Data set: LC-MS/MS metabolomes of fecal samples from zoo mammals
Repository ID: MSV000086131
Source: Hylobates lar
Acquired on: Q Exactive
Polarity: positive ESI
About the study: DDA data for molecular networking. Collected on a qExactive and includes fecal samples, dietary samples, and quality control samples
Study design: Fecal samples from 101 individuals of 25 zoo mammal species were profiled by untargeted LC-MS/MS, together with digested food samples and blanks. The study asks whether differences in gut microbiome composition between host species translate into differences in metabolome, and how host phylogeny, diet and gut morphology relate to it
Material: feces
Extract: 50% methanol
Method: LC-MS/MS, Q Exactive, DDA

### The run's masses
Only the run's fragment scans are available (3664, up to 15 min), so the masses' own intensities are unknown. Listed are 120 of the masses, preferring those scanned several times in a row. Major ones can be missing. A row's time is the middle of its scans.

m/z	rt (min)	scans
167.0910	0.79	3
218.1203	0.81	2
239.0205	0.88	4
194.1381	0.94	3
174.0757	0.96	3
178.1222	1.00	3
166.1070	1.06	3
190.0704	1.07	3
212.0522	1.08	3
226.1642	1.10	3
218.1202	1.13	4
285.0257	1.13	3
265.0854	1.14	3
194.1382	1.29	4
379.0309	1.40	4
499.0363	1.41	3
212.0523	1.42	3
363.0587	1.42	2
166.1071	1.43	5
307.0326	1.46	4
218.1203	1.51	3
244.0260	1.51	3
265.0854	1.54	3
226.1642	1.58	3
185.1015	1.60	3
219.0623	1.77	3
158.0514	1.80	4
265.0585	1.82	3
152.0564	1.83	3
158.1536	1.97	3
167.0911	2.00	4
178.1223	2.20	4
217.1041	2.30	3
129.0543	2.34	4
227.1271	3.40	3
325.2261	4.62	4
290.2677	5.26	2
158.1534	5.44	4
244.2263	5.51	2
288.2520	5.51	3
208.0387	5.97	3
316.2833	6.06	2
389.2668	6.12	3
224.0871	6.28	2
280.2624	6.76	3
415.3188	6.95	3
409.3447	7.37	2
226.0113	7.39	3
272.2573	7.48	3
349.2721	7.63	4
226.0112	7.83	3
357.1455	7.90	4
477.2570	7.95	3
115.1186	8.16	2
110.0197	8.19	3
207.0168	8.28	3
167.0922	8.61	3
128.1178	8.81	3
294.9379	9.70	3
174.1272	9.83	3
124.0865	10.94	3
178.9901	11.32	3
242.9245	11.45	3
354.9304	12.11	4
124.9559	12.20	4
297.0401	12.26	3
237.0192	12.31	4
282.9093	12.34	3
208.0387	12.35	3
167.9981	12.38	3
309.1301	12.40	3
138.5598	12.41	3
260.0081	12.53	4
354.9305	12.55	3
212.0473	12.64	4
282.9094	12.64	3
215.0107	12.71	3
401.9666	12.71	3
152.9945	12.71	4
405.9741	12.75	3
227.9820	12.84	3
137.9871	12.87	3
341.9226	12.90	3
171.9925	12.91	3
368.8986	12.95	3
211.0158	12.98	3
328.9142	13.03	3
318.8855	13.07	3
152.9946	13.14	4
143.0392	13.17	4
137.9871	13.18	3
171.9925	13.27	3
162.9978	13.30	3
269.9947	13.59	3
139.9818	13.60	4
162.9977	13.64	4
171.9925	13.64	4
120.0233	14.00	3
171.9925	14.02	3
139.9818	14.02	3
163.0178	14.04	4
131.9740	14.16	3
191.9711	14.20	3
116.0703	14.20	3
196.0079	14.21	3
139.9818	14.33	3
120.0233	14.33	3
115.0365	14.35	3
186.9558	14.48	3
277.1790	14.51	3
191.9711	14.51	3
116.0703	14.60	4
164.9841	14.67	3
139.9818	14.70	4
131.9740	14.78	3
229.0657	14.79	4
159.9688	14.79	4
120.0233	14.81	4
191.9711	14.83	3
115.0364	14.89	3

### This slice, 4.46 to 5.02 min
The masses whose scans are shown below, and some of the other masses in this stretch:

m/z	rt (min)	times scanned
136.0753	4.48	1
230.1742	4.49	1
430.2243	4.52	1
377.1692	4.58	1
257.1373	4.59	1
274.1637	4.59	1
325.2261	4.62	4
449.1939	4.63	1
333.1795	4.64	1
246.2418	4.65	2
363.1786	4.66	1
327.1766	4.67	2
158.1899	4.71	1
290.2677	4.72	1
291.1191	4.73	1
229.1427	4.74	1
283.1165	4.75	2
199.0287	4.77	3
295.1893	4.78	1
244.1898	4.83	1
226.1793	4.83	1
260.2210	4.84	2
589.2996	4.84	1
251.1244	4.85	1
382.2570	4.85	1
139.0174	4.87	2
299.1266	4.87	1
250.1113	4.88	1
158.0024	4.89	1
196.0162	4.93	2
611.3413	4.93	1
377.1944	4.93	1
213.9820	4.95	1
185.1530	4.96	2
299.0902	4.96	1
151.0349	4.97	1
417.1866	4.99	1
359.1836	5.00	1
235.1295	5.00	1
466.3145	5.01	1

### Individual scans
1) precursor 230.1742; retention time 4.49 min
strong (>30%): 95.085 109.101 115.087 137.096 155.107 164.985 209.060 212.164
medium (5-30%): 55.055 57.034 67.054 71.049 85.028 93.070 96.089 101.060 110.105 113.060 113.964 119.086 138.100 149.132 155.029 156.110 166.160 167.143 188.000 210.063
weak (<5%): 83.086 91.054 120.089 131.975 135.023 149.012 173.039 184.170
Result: Ion formula C12H24NO3+; adduct and structure open.
Assigned peaks:
  m/z 55.055 C4H7+
  m/z 57.034 C3H5O+
  m/z 67.054 C5H7+
  m/z 71.049 C4H7O+
  m/z 83.086 C6H11+
  m/z 85.028 C4H5O2+
  m/z 91.054 C7H7+
  m/z 93.070 C7H9+
  m/z 95.085 C7H11+
  m/z 101.060 C5H9O2+
  m/z 109.101 C8H13+
  m/z 113.060 C6H9O2+
  m/z 119.086 C9H11+
  m/z 137.096 C9H13O+
  m/z 149.132 C11H17+
  m/z 155.107 C9H15O2+ (loss of C3H9NO)
  m/z 166.160 C11H20N+ (loss of CH2O2 + H2O)
  m/z 167.143 C11H19O+ (loss of CH5NO2)
  m/z 184.170 C11H22NO+ (loss of CH2O2)
  m/z 212.164 C12H22NO2+ (loss of H2O)

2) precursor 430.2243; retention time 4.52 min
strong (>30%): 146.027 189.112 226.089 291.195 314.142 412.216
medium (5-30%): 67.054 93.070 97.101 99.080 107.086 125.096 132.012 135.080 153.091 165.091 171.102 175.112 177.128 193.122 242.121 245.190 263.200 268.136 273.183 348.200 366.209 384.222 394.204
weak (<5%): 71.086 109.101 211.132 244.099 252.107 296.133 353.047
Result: C21H36NO6S+; most likely C21H35NO6S as [M+H]+. No structure assigned.
Assigned peaks:
  m/z 67.054 C5H7+
  m/z 71.086 C5H11+
  m/z 93.070 C7H9+
  m/z 97.101 C7H13+
  m/z 99.080 C6H11O+
  m/z 107.086 C8H11+
  m/z 109.101 C8H13+
  m/z 125.096 C8H13O+
  m/z 132.012 C4H6NO2S+
  m/z 135.080 C9H11O+
  m/z 146.027 C5H8NO2S+
  m/z 153.091 C9H13O2+
  m/z 165.091 C10H13O2+
  m/z 171.102 C9H15O3+
  m/z 175.112 C12H15O+
  m/z 177.128 C12H17O+
  m/z 189.112 C9H17O4+
  m/z 193.122 C12H17O2+
  m/z 211.132 C12H19O3+
  m/z 226.089 C11H16NO2S+
  m/z 242.121 C12H20NO2S+
  m/z 244.099 C11H18NO3S+
  m/z 245.190 C17H25O+
  m/z 263.200 C17H27O2+
  m/z 268.136 C14H22NO2S+
  m/z 291.195 C18H27O3+
  m/z 314.142 C15H24NO4S+
  m/z 348.200 C20H30NO2S+
  m/z 366.209 C20H32NO3S+ (loss of CH2O2 + H2O)
  m/z 394.204 C21H32NO4S+ (loss of 2 H2O)
  m/z 412.216 C21H34NO5S+ (loss of H2O)

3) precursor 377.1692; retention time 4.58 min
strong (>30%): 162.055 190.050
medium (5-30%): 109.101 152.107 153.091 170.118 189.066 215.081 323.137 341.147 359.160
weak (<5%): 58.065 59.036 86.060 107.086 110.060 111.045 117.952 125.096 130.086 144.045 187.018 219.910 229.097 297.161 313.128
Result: C19H25N2O6+; most likely C19H24N2O6 as [M+H]+. No structure assigned. Likely class: Quinolines and derivatives.
Assigned peaks:
  m/z 109.101 C8H13+
  m/z 152.107 C9H14NO+
  m/z 153.091 C9H13O2+
  m/z 162.055 C9H8NO2+
  m/z 170.118 C9H16NO2+
  m/z 189.066 C10H9N2O2+
  m/z 190.050 C10H8NO3+
  m/z 215.081 C12H11N2O2+
  m/z 359.160 C19H23N2O5+ (loss of H2O)

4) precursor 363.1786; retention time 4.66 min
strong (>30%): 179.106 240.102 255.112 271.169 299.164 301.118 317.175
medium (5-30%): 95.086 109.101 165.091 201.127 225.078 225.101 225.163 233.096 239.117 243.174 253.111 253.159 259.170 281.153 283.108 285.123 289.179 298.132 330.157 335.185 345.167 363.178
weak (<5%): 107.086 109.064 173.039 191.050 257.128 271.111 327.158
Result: C20H27O6+; most likely C20H26O6 as [M+H]+. No structure assigned.
Assigned peaks:
  m/z 95.086 C7H11+
  m/z 107.086 C8H11+
  m/z 109.101 C8H13+
  m/z 165.091 C10H13O2+
  m/z 179.106 C11H15O2+
  m/z 201.127 C14H17O+
  m/z 225.163 C17H21+
  m/z 233.096 C17H13O+
  m/z 243.174 C17H23O+
  m/z 253.159 C18H21O+
  m/z 259.170 C17H23O2+
  m/z 271.169 C18H23O2+ (loss of C2H4O4)
  m/z 281.153 C19H21O2+
  m/z 289.179 C18H25O3+ (loss of C2H2O3)
  m/z 299.164 C19H23O3+ (loss of CH2O2 + H2O)
  m/z 317.175 C19H25O4+ (loss of CH2O2)
  m/z 335.185 C19H27O5+ (loss of CO)
  m/z 363.178 C20H27O6+ (precursor)

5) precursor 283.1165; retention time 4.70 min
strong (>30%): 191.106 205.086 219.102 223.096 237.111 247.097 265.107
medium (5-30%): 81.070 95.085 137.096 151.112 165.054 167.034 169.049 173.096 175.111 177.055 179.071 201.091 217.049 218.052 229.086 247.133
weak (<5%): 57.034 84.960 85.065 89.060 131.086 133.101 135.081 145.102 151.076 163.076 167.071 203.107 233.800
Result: C14H19O6+; most likely C14H18O6 as [M+H]+. No structure assigned.
Assigned peaks:
  m/z 81.070 C6H9+
  m/z 85.065 C5H9O+
  m/z 95.085 C7H11+
  m/z 135.081 C9H11O+
  m/z 137.096 C9H13O+
  m/z 145.102 C11H13+
  m/z 151.112 C10H15O+
  m/z 163.076 C10H11O2+
  m/z 165.054 C9H9O3+
  m/z 167.034 C8H7O4+
  m/z 169.049 C8H9O4+
  m/z 173.096 C12H13O+
  m/z 175.111 C12H15O+
  m/z 177.055 C10H9O3+
  m/z 179.071 C10H11O3+
  m/z 191.106 C12H15O2+ (loss of C2H4O4)
  m/z 201.091 C13H13O2+
  m/z 203.107 C13H15O2+ (loss of CH4O4)
  m/z 205.086 C12H13O3+ (loss of C2H6O3)
  m/z 217.049 C12H9O4+
  m/z 219.102 C13H15O3+ (loss of CH2O2 + H2O)
  m/z 223.096 C12H15O4+ (loss of C2H4O2)
  m/z 229.086 C14H13O3+ (loss of 3 H2O)
  m/z 237.111 C13H17O4+ (loss of CH2O2)
  m/z 247.097 C14H15O4+ (loss of 2 H2O)
  m/z 265.107 C14H17O5+ (loss of H2O)

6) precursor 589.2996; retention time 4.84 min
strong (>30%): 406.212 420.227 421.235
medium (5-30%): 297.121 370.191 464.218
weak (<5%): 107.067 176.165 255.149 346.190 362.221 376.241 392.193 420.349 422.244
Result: Ion formula probably C33H41N4O6+. A better scan would help confirm this.
Assigned peaks:
  m/z 370.191 C24H24N3O+
  m/z 406.212 C24H28N3O3+
  m/z 420.227 C25H30N3O3+
  m/z 421.235 C25H31N3O3+•
  m/z 464.218 C26H30N3O5+

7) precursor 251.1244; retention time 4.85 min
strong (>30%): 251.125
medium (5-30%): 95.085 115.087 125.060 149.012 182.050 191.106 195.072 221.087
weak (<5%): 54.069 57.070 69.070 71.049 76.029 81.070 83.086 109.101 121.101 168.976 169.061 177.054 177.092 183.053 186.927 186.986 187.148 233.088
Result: Ion formula C12H20NaO4+; adduct and structure open. A better scan would help confirm this.

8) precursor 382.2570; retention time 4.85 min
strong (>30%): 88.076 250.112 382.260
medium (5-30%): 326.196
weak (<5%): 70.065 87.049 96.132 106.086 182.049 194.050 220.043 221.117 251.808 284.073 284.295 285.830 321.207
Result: C21H36NO5+; most likely C21H35NO5 as [M+H]+. No structure assigned. A better scan would help confirm this.
Assigned peaks:
  m/z 88.076 C4H10NO+
  m/z 326.196 C17H28NO5+ (loss of C4H8)
  m/z 382.260 C21H36NO5+ (precursor)

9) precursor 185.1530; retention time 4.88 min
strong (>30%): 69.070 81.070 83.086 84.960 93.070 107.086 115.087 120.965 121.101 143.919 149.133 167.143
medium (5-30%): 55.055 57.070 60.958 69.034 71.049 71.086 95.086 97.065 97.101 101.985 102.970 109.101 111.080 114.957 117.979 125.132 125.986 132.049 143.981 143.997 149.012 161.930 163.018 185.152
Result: [M+H]+ of C11H20O2; probably delta-Undecalactone, CCCCCCC1CCCC(=O)O1 or a near isomer.
Assigned peaks:
  m/z 55.055 C4H7+
  m/z 57.070 C4H9+
  m/z 69.034 C4H5O+
  m/z 69.070 C5H9+
  m/z 71.049 C4H7O+
  m/z 71.086 C5H11+
  m/z 81.070 C6H9+
  m/z 83.086 C6H11+
  m/z 93.070 C7H9+
  m/z 95.086 C7H11+ (loss of C4H10O2)
  m/z 97.065 C6H9O+ (loss of C5H12O)
  m/z 97.101 C7H13+ (loss of C4H8O2)
  m/z 107.086 C8H11+
  m/z 109.101 C8H13+ (loss of C3H8O2)
  m/z 111.080 C7H11O+ (loss of C4H10O)
  m/z 121.101 C9H13+
  m/z 125.132 C9H17+ (loss of C2H4O2)
  m/z 149.133 C11H17+ (loss of 2 H2O)
  m/z 167.143 C11H19O+ (loss of H2O)
  m/z 185.152 C11H21O2+ (precursor)
Possible structures (probability):
  30% delta-Undecalactone, CCCCCCC1CCCC(=O)O1 as [M+H]+
  6% 11-hydroxyundecanoic acid, O=C(O)CCCCCCCCCCO as [M+H-H2O]+
  4% CCCCCCC1(C)CCC(=O)O1 as [M+H]+
  60% other

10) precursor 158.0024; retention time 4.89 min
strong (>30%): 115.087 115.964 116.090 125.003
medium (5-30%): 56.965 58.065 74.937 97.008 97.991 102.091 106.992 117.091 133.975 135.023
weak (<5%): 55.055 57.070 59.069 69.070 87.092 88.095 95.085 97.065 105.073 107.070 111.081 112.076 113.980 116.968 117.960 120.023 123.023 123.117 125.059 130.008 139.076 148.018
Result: Likely calcium adduct ion: CaC6H4N3+.

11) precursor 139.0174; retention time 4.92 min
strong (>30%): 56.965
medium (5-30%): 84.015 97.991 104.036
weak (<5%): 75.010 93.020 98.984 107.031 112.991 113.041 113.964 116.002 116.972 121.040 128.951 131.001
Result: Likely calcium adduct ion: CaC4H7N2O+.

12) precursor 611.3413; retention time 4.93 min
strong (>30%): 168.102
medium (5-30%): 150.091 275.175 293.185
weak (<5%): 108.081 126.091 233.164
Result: Ion formula probably C33H47N4O7+. Likely class: Tetrapyrroles and derivatives. A better scan would help confirm this.
Assigned peaks:
  m/z 150.091 C9H12NO+
  m/z 168.102 C9H14NO2+
  m/z 275.175 C16H23N2O2+
  m/z 293.185 C16H25N2O3+

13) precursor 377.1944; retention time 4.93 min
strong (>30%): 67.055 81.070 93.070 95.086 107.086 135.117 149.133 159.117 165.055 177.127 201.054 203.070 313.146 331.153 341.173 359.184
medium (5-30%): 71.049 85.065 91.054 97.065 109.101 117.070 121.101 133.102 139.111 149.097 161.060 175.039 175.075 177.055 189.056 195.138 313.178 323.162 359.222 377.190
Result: C21H29O6+; most likely C21H28O6 as [M+H]+. No structure assigned.
Assigned peaks:
  m/z 67.055 C5H7+
  m/z 71.049 C4H7O+
  m/z 81.070 C6H9+
  m/z 85.065 C5H9O+
  m/z 91.054 C7H7+
  m/z 93.070 C7H9+
  m/z 95.086 C7H11+
  m/z 97.065 C6H9O+
  m/z 107.086 C8H11+
  m/z 109.101 C8H13+
  m/z 117.070 C9H9+
  m/z 121.101 C9H13+
  m/z 133.102 C10H13+
  m/z 135.117 C10H15+
  m/z 139.111 C9H15O+
  m/z 149.097 C10H13O+
  m/z 149.133 C11H17+
  m/z 159.117 C12H15+
  m/z 161.060 C10H9O2+
  m/z 165.055 C9H9O3+
  m/z 175.039 C10H7O3+
  m/z 175.075 C11H11O2+
  m/z 177.055 C10H9O3+
  m/z 177.127 C12H17O+
  m/z 195.138 C12H19O2+
  m/z 201.054 C12H9O3+
  m/z 203.070 C12H11O3+
  m/z 341.173 C21H25O4+ (loss of 2 H2O)

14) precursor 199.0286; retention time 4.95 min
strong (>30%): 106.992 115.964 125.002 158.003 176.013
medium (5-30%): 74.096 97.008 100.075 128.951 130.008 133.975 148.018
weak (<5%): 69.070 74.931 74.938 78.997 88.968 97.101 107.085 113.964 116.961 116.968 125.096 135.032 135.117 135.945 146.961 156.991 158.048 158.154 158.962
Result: Reads as inorganic or metal-containing ion. A better scan would help confirm this.

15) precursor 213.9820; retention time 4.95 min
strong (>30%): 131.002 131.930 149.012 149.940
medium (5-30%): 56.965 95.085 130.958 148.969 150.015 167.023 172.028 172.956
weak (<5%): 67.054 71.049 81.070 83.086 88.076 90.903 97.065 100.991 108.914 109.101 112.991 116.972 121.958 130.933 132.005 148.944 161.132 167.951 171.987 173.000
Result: Reads as inorganic or metal-containing ion.

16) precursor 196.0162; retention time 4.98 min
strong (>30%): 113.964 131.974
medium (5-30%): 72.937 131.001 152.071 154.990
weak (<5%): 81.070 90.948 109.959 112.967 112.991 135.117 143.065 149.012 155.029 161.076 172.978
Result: Likely iron adduct ion: FeC6H10N3O+.

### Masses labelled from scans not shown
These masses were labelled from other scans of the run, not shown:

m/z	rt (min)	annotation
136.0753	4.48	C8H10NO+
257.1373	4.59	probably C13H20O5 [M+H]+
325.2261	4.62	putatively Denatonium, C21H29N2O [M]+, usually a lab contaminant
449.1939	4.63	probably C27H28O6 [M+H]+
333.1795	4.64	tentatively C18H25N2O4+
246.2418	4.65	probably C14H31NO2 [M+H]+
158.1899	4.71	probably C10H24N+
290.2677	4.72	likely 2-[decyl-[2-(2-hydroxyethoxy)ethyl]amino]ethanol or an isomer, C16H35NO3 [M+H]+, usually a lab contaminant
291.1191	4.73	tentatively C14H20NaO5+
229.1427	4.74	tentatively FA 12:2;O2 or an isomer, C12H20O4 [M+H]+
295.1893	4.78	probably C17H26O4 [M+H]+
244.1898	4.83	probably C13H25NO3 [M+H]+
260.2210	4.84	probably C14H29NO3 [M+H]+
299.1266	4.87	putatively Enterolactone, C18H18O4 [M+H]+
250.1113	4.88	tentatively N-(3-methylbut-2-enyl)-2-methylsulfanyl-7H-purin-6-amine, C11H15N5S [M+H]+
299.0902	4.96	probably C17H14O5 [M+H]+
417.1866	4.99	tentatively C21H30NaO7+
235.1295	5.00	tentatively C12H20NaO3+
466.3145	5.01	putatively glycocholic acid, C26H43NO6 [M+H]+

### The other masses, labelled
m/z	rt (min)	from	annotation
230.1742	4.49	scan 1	C12H24NO3+
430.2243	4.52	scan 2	probably C21H35NO6S [M+H]+
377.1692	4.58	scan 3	probably C19H24N2O6 [M+H]+
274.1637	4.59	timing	probably [M+NH4]+ of the molecule that gives 257.1373 (C13H20O5)
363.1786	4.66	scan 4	probably C20H26O6 [M+H]+
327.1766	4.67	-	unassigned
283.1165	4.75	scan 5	probably C14H18O6 [M+H]+
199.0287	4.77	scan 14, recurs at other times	probably an inorganic or metal-containing ion (perhaps background, or a peak's tail)
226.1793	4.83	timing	probably [M+H-H2O]+ of the molecule that gives 244.1898 (C13H25NO3)
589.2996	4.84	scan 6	tentatively C33H41N4O6+
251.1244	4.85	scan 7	probably C12H20NaO4+
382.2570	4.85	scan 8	probably C21H35NO5 [M+H]+
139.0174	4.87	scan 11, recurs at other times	probably a calcium adduct ion (perhaps background, or a peak's tail)
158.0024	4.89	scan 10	probably a calcium adduct ion
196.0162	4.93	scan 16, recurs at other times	probably an iron adduct ion (perhaps background, or a peak's tail)
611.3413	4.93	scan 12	tentatively C33H47N4O7+
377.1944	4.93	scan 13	probably C21H28O6 [M+H]+
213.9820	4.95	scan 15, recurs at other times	probably an inorganic or metal-containing ion (perhaps background, or a peak's tail)
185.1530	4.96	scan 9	likely delta-Undecalactone or an isomer, C11H20O2 [M+H]+
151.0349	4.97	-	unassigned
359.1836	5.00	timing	probably [M+H-H2O]+ of the molecule that gives 377.1944 (C21H28O6)

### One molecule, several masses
- At 4.59 min, 2 masses probably come from one molecule, C13H20O5: 257.1373 [M+H]+ and 274.1637 [M+NH4]+.
- At 4.83 min, 2 masses probably come from one molecule, C13H25NO3: 244.1898 [M+H]+ and 226.1793 [M+H-H2O]+.
- At 4.93 min, 2 masses probably come from one molecule, C21H28O6: 377.1944 [M+H]+ and 359.1836 [M+H-H2O]+.